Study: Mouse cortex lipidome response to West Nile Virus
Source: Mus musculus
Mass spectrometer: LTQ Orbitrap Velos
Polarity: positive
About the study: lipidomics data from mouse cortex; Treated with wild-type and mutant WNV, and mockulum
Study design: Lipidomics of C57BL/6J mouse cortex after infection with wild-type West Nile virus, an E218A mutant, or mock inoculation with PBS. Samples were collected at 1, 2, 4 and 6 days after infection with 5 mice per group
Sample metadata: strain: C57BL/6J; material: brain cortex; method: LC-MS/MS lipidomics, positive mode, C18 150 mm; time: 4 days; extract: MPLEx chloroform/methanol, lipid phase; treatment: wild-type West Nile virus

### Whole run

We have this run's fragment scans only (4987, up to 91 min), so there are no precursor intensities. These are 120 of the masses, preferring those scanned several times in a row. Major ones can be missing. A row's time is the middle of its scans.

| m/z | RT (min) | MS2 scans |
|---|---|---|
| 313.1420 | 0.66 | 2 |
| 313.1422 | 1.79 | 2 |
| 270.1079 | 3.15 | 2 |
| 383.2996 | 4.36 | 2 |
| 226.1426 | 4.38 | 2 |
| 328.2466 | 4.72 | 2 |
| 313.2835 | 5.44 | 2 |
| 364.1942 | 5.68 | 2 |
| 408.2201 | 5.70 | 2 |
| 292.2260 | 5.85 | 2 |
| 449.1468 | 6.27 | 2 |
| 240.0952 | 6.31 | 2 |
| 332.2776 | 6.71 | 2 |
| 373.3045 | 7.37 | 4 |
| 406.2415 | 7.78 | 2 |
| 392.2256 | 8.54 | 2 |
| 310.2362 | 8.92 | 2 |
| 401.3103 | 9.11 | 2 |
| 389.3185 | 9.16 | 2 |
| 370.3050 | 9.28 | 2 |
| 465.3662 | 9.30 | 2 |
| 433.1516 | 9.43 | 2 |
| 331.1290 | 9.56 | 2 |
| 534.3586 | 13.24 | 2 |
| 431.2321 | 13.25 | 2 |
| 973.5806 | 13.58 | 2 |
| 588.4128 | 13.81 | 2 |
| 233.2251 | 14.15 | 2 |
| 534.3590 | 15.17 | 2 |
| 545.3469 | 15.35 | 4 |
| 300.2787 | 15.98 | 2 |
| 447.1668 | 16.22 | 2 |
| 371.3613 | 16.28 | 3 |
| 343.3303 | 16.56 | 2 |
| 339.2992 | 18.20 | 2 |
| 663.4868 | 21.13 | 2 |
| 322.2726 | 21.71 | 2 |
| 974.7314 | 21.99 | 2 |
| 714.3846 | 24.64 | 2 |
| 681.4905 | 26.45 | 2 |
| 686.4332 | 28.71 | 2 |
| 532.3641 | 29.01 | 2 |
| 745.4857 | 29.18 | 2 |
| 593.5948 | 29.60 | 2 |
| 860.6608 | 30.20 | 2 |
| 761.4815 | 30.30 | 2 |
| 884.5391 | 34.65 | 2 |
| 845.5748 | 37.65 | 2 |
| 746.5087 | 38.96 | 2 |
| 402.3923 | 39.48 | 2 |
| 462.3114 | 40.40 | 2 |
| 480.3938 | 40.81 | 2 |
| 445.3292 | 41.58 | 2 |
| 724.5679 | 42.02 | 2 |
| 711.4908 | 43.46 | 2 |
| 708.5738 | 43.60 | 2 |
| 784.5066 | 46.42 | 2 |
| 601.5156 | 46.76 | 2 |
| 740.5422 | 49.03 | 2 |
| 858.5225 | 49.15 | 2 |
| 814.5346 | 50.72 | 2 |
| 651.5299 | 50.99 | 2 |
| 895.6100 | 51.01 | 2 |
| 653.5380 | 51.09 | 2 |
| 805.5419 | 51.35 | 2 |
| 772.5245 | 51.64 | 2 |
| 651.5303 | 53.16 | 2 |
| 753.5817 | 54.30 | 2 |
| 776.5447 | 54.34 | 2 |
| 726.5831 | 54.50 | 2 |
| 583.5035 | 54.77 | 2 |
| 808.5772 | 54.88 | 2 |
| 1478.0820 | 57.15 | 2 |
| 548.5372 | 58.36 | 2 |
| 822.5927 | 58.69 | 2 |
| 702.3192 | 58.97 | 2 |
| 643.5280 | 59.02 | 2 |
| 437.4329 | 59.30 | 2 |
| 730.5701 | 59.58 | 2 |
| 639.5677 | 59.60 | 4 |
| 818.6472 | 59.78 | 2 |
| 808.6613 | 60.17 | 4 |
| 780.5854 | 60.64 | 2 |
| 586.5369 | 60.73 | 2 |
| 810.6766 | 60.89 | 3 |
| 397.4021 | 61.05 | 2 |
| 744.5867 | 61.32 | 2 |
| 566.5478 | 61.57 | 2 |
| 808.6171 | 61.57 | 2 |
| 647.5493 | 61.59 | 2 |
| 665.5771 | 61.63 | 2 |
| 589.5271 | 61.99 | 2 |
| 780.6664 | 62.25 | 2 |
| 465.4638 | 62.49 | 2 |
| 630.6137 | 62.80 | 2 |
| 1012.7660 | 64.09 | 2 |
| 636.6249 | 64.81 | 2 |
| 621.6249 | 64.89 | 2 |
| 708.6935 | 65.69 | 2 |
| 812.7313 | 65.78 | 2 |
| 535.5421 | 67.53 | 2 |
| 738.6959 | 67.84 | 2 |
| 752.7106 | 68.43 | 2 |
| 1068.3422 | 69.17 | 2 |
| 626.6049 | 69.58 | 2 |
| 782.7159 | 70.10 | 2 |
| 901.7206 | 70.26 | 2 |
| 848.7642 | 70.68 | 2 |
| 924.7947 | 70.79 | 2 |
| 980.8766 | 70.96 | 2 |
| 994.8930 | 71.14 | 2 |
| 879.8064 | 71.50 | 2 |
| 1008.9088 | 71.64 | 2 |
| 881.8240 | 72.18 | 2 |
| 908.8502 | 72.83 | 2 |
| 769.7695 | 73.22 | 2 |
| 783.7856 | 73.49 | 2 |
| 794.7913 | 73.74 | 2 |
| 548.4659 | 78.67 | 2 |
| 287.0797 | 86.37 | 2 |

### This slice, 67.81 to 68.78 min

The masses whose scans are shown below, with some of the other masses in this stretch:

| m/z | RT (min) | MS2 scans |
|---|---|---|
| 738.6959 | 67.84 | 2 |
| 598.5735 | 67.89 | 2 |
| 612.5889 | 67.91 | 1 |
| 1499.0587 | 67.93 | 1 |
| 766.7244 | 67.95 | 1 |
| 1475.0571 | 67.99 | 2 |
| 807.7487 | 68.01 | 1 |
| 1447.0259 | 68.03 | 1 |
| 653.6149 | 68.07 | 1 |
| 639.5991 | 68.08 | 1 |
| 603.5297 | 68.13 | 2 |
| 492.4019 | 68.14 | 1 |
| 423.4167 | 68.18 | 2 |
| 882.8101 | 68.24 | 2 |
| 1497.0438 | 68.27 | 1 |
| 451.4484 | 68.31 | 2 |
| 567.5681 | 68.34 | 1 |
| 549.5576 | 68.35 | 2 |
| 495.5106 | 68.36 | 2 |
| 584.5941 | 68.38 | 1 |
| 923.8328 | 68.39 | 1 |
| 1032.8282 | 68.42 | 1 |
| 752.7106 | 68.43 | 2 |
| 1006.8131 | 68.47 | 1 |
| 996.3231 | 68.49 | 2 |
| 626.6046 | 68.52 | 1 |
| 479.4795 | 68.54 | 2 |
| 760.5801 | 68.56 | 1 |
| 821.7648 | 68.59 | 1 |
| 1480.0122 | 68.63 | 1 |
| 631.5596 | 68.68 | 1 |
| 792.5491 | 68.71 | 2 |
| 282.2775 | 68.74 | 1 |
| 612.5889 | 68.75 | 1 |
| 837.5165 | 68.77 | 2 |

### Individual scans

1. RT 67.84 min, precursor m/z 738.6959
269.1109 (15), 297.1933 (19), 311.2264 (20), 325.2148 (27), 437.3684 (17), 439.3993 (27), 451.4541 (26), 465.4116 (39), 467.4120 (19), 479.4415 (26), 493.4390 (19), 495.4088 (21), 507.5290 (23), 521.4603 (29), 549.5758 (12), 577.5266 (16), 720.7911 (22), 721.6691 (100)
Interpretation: Ion formula probably C46H92NO5+. This scan alone may not settle the call.

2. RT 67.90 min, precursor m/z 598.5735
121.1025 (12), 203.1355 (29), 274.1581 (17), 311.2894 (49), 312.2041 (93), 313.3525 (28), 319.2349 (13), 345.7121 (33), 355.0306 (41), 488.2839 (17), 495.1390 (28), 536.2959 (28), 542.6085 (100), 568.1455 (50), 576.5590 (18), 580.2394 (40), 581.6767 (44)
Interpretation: Ion formula probably C37H76NO4+.

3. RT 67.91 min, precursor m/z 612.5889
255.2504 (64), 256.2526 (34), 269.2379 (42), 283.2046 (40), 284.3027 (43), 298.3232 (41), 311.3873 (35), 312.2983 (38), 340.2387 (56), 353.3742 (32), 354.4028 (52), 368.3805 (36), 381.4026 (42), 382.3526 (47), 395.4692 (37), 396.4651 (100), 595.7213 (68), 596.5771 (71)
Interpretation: Ion formula probably C38H78NO4+. Some main peaks are unassigned, so the spectrum may be mixed.

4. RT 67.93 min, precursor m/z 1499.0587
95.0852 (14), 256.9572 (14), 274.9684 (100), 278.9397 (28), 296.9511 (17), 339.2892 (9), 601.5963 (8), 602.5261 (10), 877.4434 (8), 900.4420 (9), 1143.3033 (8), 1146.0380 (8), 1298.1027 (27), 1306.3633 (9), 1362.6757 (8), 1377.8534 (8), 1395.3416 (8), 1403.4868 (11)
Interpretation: Ion formula probably C83H154NO17P2+.
Assigned peaks: m/z 339.2892 C21H39O3+; m/z 296.9511 C6H4NO11P+•; m/z 256.9572 C4H4NO10P+•; m/z 95.0852 C7H11+

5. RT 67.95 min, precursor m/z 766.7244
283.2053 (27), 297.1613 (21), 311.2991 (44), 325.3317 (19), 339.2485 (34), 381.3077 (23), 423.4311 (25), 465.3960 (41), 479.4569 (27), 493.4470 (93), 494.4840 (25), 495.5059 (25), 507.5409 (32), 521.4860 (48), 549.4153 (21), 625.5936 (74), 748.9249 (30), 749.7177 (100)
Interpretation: Ion formula probably C48H96NO5+. This scan alone may not settle the call. Some main peaks are unassigned, so the spectrum may be mixed.

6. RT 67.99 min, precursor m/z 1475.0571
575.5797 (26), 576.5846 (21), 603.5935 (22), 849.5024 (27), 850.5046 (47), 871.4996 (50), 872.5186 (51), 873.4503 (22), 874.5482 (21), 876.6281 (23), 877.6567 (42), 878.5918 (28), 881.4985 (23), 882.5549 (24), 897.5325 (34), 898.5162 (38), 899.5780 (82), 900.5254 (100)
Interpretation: Ion formula probably C81H154NO17P2+. This scan alone may not settle the call. Some main peaks are unassigned, so the spectrum may be mixed.

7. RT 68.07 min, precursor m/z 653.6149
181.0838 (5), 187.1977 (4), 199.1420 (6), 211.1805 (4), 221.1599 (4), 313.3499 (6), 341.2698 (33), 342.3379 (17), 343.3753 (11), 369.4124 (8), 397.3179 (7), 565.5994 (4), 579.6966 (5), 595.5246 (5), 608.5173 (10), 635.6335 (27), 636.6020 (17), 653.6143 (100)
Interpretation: Ion formula probably C40H81N2O4+. Another ion of the same compound would help confirm this.

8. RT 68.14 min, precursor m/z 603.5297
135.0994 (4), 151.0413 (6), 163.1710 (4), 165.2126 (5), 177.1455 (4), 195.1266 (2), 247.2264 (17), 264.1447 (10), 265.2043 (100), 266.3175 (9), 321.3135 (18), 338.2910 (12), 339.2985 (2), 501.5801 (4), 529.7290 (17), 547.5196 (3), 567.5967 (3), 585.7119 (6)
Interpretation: Ion formula C39H71O4+; adduct and structure open. This scan alone may not settle the call.

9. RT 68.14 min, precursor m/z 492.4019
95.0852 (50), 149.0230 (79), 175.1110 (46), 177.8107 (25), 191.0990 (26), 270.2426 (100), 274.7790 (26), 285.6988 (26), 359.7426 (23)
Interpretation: Ion formula probably C30H54NO4+.
Assigned peaks: m/z 270.2426 C16H32NO2+; m/z 175.1110 C12H15O+; m/z 149.0230 C8H5O3+; m/z 95.0852 C7H11+

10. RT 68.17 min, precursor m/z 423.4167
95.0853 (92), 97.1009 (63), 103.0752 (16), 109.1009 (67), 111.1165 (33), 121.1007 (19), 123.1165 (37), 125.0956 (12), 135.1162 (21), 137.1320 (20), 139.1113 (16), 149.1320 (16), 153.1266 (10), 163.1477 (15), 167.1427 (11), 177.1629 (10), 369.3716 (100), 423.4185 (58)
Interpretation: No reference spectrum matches. Ranked ion formulas (unconfirmed): C28H55O2+, score 0.86. Assuming C28H55O2+: fragment formulas: 369.3716 C24H49O2+, 177.1629 C13H21+, 167.1427 C11H19O+, 163.1477 C12H19+, 153.1266 C10H17O+, 149.1320 C11H17+, 139.1113 C9H15O+, 137.1320 C10H17+, 135.1162 C10H15+, 125.0956 C8H13O+, 123.1165 C9H15+, 121.1007 C9H13+, 111.1165 C8H15+, 109.1009 C8H13+, 103.0752 C5H11O2+, 97.1009 C7H13+, 95.0853 C7H11+.

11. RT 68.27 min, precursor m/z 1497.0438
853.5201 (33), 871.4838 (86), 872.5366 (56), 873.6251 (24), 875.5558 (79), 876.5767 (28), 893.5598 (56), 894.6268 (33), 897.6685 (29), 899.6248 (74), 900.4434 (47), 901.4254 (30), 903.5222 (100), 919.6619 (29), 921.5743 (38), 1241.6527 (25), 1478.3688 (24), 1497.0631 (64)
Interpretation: Ion formula probably C81H153NNaO17P2+. Another ion of the same compound would help confirm this. Some main peaks are unassigned, so the spectrum may be mixed.

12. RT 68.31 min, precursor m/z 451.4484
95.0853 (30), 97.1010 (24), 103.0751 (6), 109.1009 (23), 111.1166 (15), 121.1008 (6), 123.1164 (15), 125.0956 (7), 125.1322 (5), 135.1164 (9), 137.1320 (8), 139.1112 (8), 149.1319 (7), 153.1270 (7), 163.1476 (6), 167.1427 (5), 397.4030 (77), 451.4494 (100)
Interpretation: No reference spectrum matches. Ranked ion formulas (unconfirmed): C30H59O2+, score 0.90. Assuming C30H59O2+: assigned product ions: 397.4030 C26H53O2+, 167.1427 C11H19O+, 163.1476 C12H19+, 153.1270 C10H17O+, 149.1319 C11H17+, 139.1112 C9H15O+, 137.1320 C10H17+, 135.1164 C10H15+, 125.1322 C9H17+, 125.0956 C8H13O+, 123.1164 C9H15+, 121.1008 C9H13+, 111.1166 C8H15+, 109.1009 C8H13+, 103.0751 C5H11O2+, 97.1010 C7H13+, 95.0853 C7H11+.

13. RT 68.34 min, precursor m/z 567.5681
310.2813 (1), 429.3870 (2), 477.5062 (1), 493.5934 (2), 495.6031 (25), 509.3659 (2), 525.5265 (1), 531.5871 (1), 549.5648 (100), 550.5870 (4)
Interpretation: Ion formula probably C37H75O3+. This scan alone may not settle the call.

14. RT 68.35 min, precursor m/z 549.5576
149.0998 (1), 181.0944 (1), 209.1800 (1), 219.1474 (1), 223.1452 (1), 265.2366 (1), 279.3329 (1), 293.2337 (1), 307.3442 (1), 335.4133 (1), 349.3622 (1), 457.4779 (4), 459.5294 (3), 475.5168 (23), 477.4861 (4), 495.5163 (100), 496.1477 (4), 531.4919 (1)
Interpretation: Ion formula probably C37H73O2+. This scan alone may not settle the call.

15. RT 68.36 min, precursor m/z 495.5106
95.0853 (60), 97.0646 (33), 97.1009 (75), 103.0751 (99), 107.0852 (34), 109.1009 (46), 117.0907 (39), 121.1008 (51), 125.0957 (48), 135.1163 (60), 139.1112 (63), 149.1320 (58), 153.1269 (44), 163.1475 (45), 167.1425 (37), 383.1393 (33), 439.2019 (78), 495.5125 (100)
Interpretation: Ion formula probably C33H67O2+.
Assigned peaks: m/z 495.5125 C33H67O2+ precursor; m/z 167.1425 C11H19O+; m/z 163.1475 C12H19+; m/z 153.1269 C10H17O+; m/z 149.1320 C11H17+; m/z 139.1112 C9H15O+; m/z 135.1163 C10H15+; m/z 125.0957 C8H13O+; m/z 121.1008 C9H13+; m/z 117.0907 C6H13O2+; m/z 109.1009 C8H13+; m/z 107.0852 C8H11+; m/z 103.0751 C5H11O2+; m/z 97.1009 C7H13+; m/z 97.0646 C6H9O+; m/z 95.0853 C7H11+

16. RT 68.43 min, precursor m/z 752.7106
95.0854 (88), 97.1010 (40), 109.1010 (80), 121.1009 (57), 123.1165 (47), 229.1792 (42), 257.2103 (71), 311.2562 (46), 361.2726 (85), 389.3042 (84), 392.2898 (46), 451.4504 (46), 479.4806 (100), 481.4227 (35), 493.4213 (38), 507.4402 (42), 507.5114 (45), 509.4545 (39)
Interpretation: Ion formula probably C47H94NO5+.
Assigned peaks: m/z 509.4545 C32H61O4+; m/z 507.5114 C34H67O2+; m/z 481.4227 C30H57O4+; m/z 479.4806 C32H63O2+; m/z 451.4504 C30H59O2+; m/z 389.3042 C25H41O3+; m/z 361.2726 C23H37O3+; m/z 311.2562 C19H35O3+; m/z 257.2103 C15H29O3+; m/z 229.1792 C13H25O3+; m/z 123.1165 C9H15+; m/z 121.1009 C9H13+; m/z 109.1010 C8H13+; m/z 97.1010 C7H13+; m/z 95.0854 C7H11+

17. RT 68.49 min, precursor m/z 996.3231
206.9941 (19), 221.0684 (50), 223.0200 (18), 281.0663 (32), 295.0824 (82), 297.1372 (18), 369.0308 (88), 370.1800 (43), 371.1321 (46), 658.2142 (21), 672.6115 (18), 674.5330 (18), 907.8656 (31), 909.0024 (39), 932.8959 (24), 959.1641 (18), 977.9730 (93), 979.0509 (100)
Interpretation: Likely siloxane background ion. This scan alone may not settle the call.

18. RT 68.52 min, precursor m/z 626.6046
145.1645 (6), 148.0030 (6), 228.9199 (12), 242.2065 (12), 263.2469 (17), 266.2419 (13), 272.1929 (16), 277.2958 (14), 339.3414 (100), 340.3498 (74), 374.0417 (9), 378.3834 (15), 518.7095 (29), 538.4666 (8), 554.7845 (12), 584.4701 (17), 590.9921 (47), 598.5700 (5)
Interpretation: Ion formula probably C39H80NO4+. This scan alone may not settle the call.

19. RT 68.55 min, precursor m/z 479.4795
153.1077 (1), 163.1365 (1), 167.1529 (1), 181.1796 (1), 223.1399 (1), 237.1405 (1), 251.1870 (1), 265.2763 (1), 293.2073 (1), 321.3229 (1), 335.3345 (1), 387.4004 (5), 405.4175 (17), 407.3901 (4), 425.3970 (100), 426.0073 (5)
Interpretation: Ion formula probably C32H63O2+. This scan alone may not settle the call. Some main peaks are unassigned, so the spectrum may be mixed.

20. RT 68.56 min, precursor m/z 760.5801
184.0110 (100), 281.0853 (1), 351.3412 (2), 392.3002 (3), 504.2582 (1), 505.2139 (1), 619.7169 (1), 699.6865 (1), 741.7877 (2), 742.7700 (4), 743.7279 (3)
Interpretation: Ion formula C42H83NO8P+; adduct and structure open. This scan alone may not settle the call.

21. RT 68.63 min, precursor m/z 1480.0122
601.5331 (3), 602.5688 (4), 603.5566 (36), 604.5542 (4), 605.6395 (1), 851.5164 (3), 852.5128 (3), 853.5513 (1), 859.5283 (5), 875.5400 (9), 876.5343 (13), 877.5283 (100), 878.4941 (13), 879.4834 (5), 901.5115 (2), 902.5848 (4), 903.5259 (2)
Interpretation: Ion formula probably C81H150NaO17P2+. This scan alone may not settle the call. Some main peaks are unassigned, so the spectrum may be mixed.

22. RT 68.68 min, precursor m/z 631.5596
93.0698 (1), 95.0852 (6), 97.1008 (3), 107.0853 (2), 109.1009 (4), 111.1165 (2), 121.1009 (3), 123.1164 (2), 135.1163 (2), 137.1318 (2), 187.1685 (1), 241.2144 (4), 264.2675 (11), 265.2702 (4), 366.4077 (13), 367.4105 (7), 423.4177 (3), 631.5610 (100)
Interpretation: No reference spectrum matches. No confident formula. Small ions: 137.1318 C10H17+, 135.1163 C10H15+, 123.1164 C9H15+, 121.1009 C9H13+, 111.1165 C8H15+, 109.1009 C8H13+, 107.0853 C8H11+, 97.1008 C7H13+, 95.0852 C7H11+, 93.0698 C7H9+.

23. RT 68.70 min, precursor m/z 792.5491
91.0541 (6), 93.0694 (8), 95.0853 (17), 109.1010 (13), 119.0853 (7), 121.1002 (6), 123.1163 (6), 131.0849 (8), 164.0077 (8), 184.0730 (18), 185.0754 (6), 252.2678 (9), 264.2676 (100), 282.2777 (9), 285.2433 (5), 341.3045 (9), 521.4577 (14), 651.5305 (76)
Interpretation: Ion formula C45H79NO8P+; adduct and structure open.
Assigned peaks: m/z 341.3045 C21H41O3+; m/z 282.2777 C18H36NO+; m/z 264.2676 C18H34N+; m/z 252.2678 C17H34N+; m/z 184.0730 C5H15NO4P+; m/z 131.0849 C10H11+; m/z 123.1163 C9H15+; m/z 121.1002 C9H13+; m/z 119.0853 C9H11+; m/z 109.1010 C8H13+; m/z 95.0853 C7H11+; m/z 93.0694 C7H9+; m/z 91.0541 C7H7+

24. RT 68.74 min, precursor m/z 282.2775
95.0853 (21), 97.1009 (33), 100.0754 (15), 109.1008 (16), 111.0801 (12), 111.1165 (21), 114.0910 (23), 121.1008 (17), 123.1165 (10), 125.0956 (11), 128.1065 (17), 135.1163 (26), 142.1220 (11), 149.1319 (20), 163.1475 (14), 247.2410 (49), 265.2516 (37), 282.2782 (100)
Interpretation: A weak lead: FA 18:1 amide, C18H35NO, [M+H]+.
Assigned peaks: m/z 282.2782 C18H36NO+ precursor; m/z 265.2516 C18H33O+ (NH3 lost); m/z 247.2410 C18H31+ (H2O + NH3 lost); m/z 149.1319 C11H17+; m/z 142.1220 C8H16NO+; m/z 135.1163 C10H15+; m/z 128.1065 C7H14NO+; m/z 125.0956 C8H13O+; m/z 123.1165 C9H15+; m/z 121.1008 C9H13+; m/z 114.0910 C6H12NO+; m/z 111.1165 C8H15+; m/z 111.0801 C7H11O+; m/z 109.1008 C8H13+; m/z 100.0754 C5H10NO+; m/z 97.1009 C7H13+; m/z 95.0853 C7H11+

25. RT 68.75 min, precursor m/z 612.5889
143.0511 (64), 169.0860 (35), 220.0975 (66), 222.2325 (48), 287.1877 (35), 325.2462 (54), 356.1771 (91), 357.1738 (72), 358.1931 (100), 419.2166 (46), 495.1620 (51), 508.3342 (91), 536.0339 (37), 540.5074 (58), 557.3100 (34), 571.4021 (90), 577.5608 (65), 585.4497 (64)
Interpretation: Ion formula probably C38H78NO4+.

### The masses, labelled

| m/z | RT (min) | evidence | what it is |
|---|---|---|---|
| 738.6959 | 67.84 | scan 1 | tentatively C46H92NO5+ |
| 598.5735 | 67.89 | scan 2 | tentatively C37H76NO4+ |
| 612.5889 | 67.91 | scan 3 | tentatively C38H78NO4+ (the spectrum may be mixed) |
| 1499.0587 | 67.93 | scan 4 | tentatively C83H154NO17P2+ |
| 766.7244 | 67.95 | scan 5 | tentatively C48H96NO5+ (the spectrum may be mixed) |
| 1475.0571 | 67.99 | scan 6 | tentatively C81H154NO17P2+ (the spectrum may be mixed) |
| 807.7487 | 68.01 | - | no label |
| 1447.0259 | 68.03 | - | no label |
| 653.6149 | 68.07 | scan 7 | tentatively C40H81N2O4+ |
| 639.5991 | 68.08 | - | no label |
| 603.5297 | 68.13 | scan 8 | probably C39H71O4+ |
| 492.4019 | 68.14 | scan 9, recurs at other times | tentatively C30H54NO4+ (perhaps background, or a peak's tail) |
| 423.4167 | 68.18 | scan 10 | no label |
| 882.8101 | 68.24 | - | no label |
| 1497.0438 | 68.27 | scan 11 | tentatively C81H153NNaO17P2+ (the spectrum may be mixed) |
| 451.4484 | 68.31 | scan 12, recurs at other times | no label (perhaps background, or a peak's tail) |
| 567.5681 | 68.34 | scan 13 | tentatively C37H75O3+ |
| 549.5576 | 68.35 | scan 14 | tentatively C37H73O2+ |
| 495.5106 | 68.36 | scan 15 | tentatively C33H67O2+ |
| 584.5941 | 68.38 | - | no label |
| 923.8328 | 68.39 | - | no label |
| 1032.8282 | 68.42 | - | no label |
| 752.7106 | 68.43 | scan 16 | tentatively C47H94NO5+ |
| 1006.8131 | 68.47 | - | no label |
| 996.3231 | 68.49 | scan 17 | probably a siloxane background ion |
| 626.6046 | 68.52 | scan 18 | tentatively C39H80NO4+ |
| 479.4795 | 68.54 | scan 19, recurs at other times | tentatively C32H63O2+ (the spectrum may be mixed) (perhaps background, or a peak's tail) |
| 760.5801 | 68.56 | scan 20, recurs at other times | probably C42H83NO8P+ (perhaps background, or a peak's tail) |
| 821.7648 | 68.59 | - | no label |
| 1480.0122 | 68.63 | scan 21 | tentatively C81H150NaO17P2+ (the spectrum may be mixed) |
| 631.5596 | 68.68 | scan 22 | no label |
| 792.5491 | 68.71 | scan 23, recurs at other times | C45H79NO8P+ (perhaps background, or a peak's tail) |
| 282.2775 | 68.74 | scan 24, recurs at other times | tentatively FA 18:1 amide, C18H35NO [M+H]+, usually a lab contaminant (perhaps background, or a peak's tail) |
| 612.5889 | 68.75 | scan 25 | tentatively C38H78NO4+ |
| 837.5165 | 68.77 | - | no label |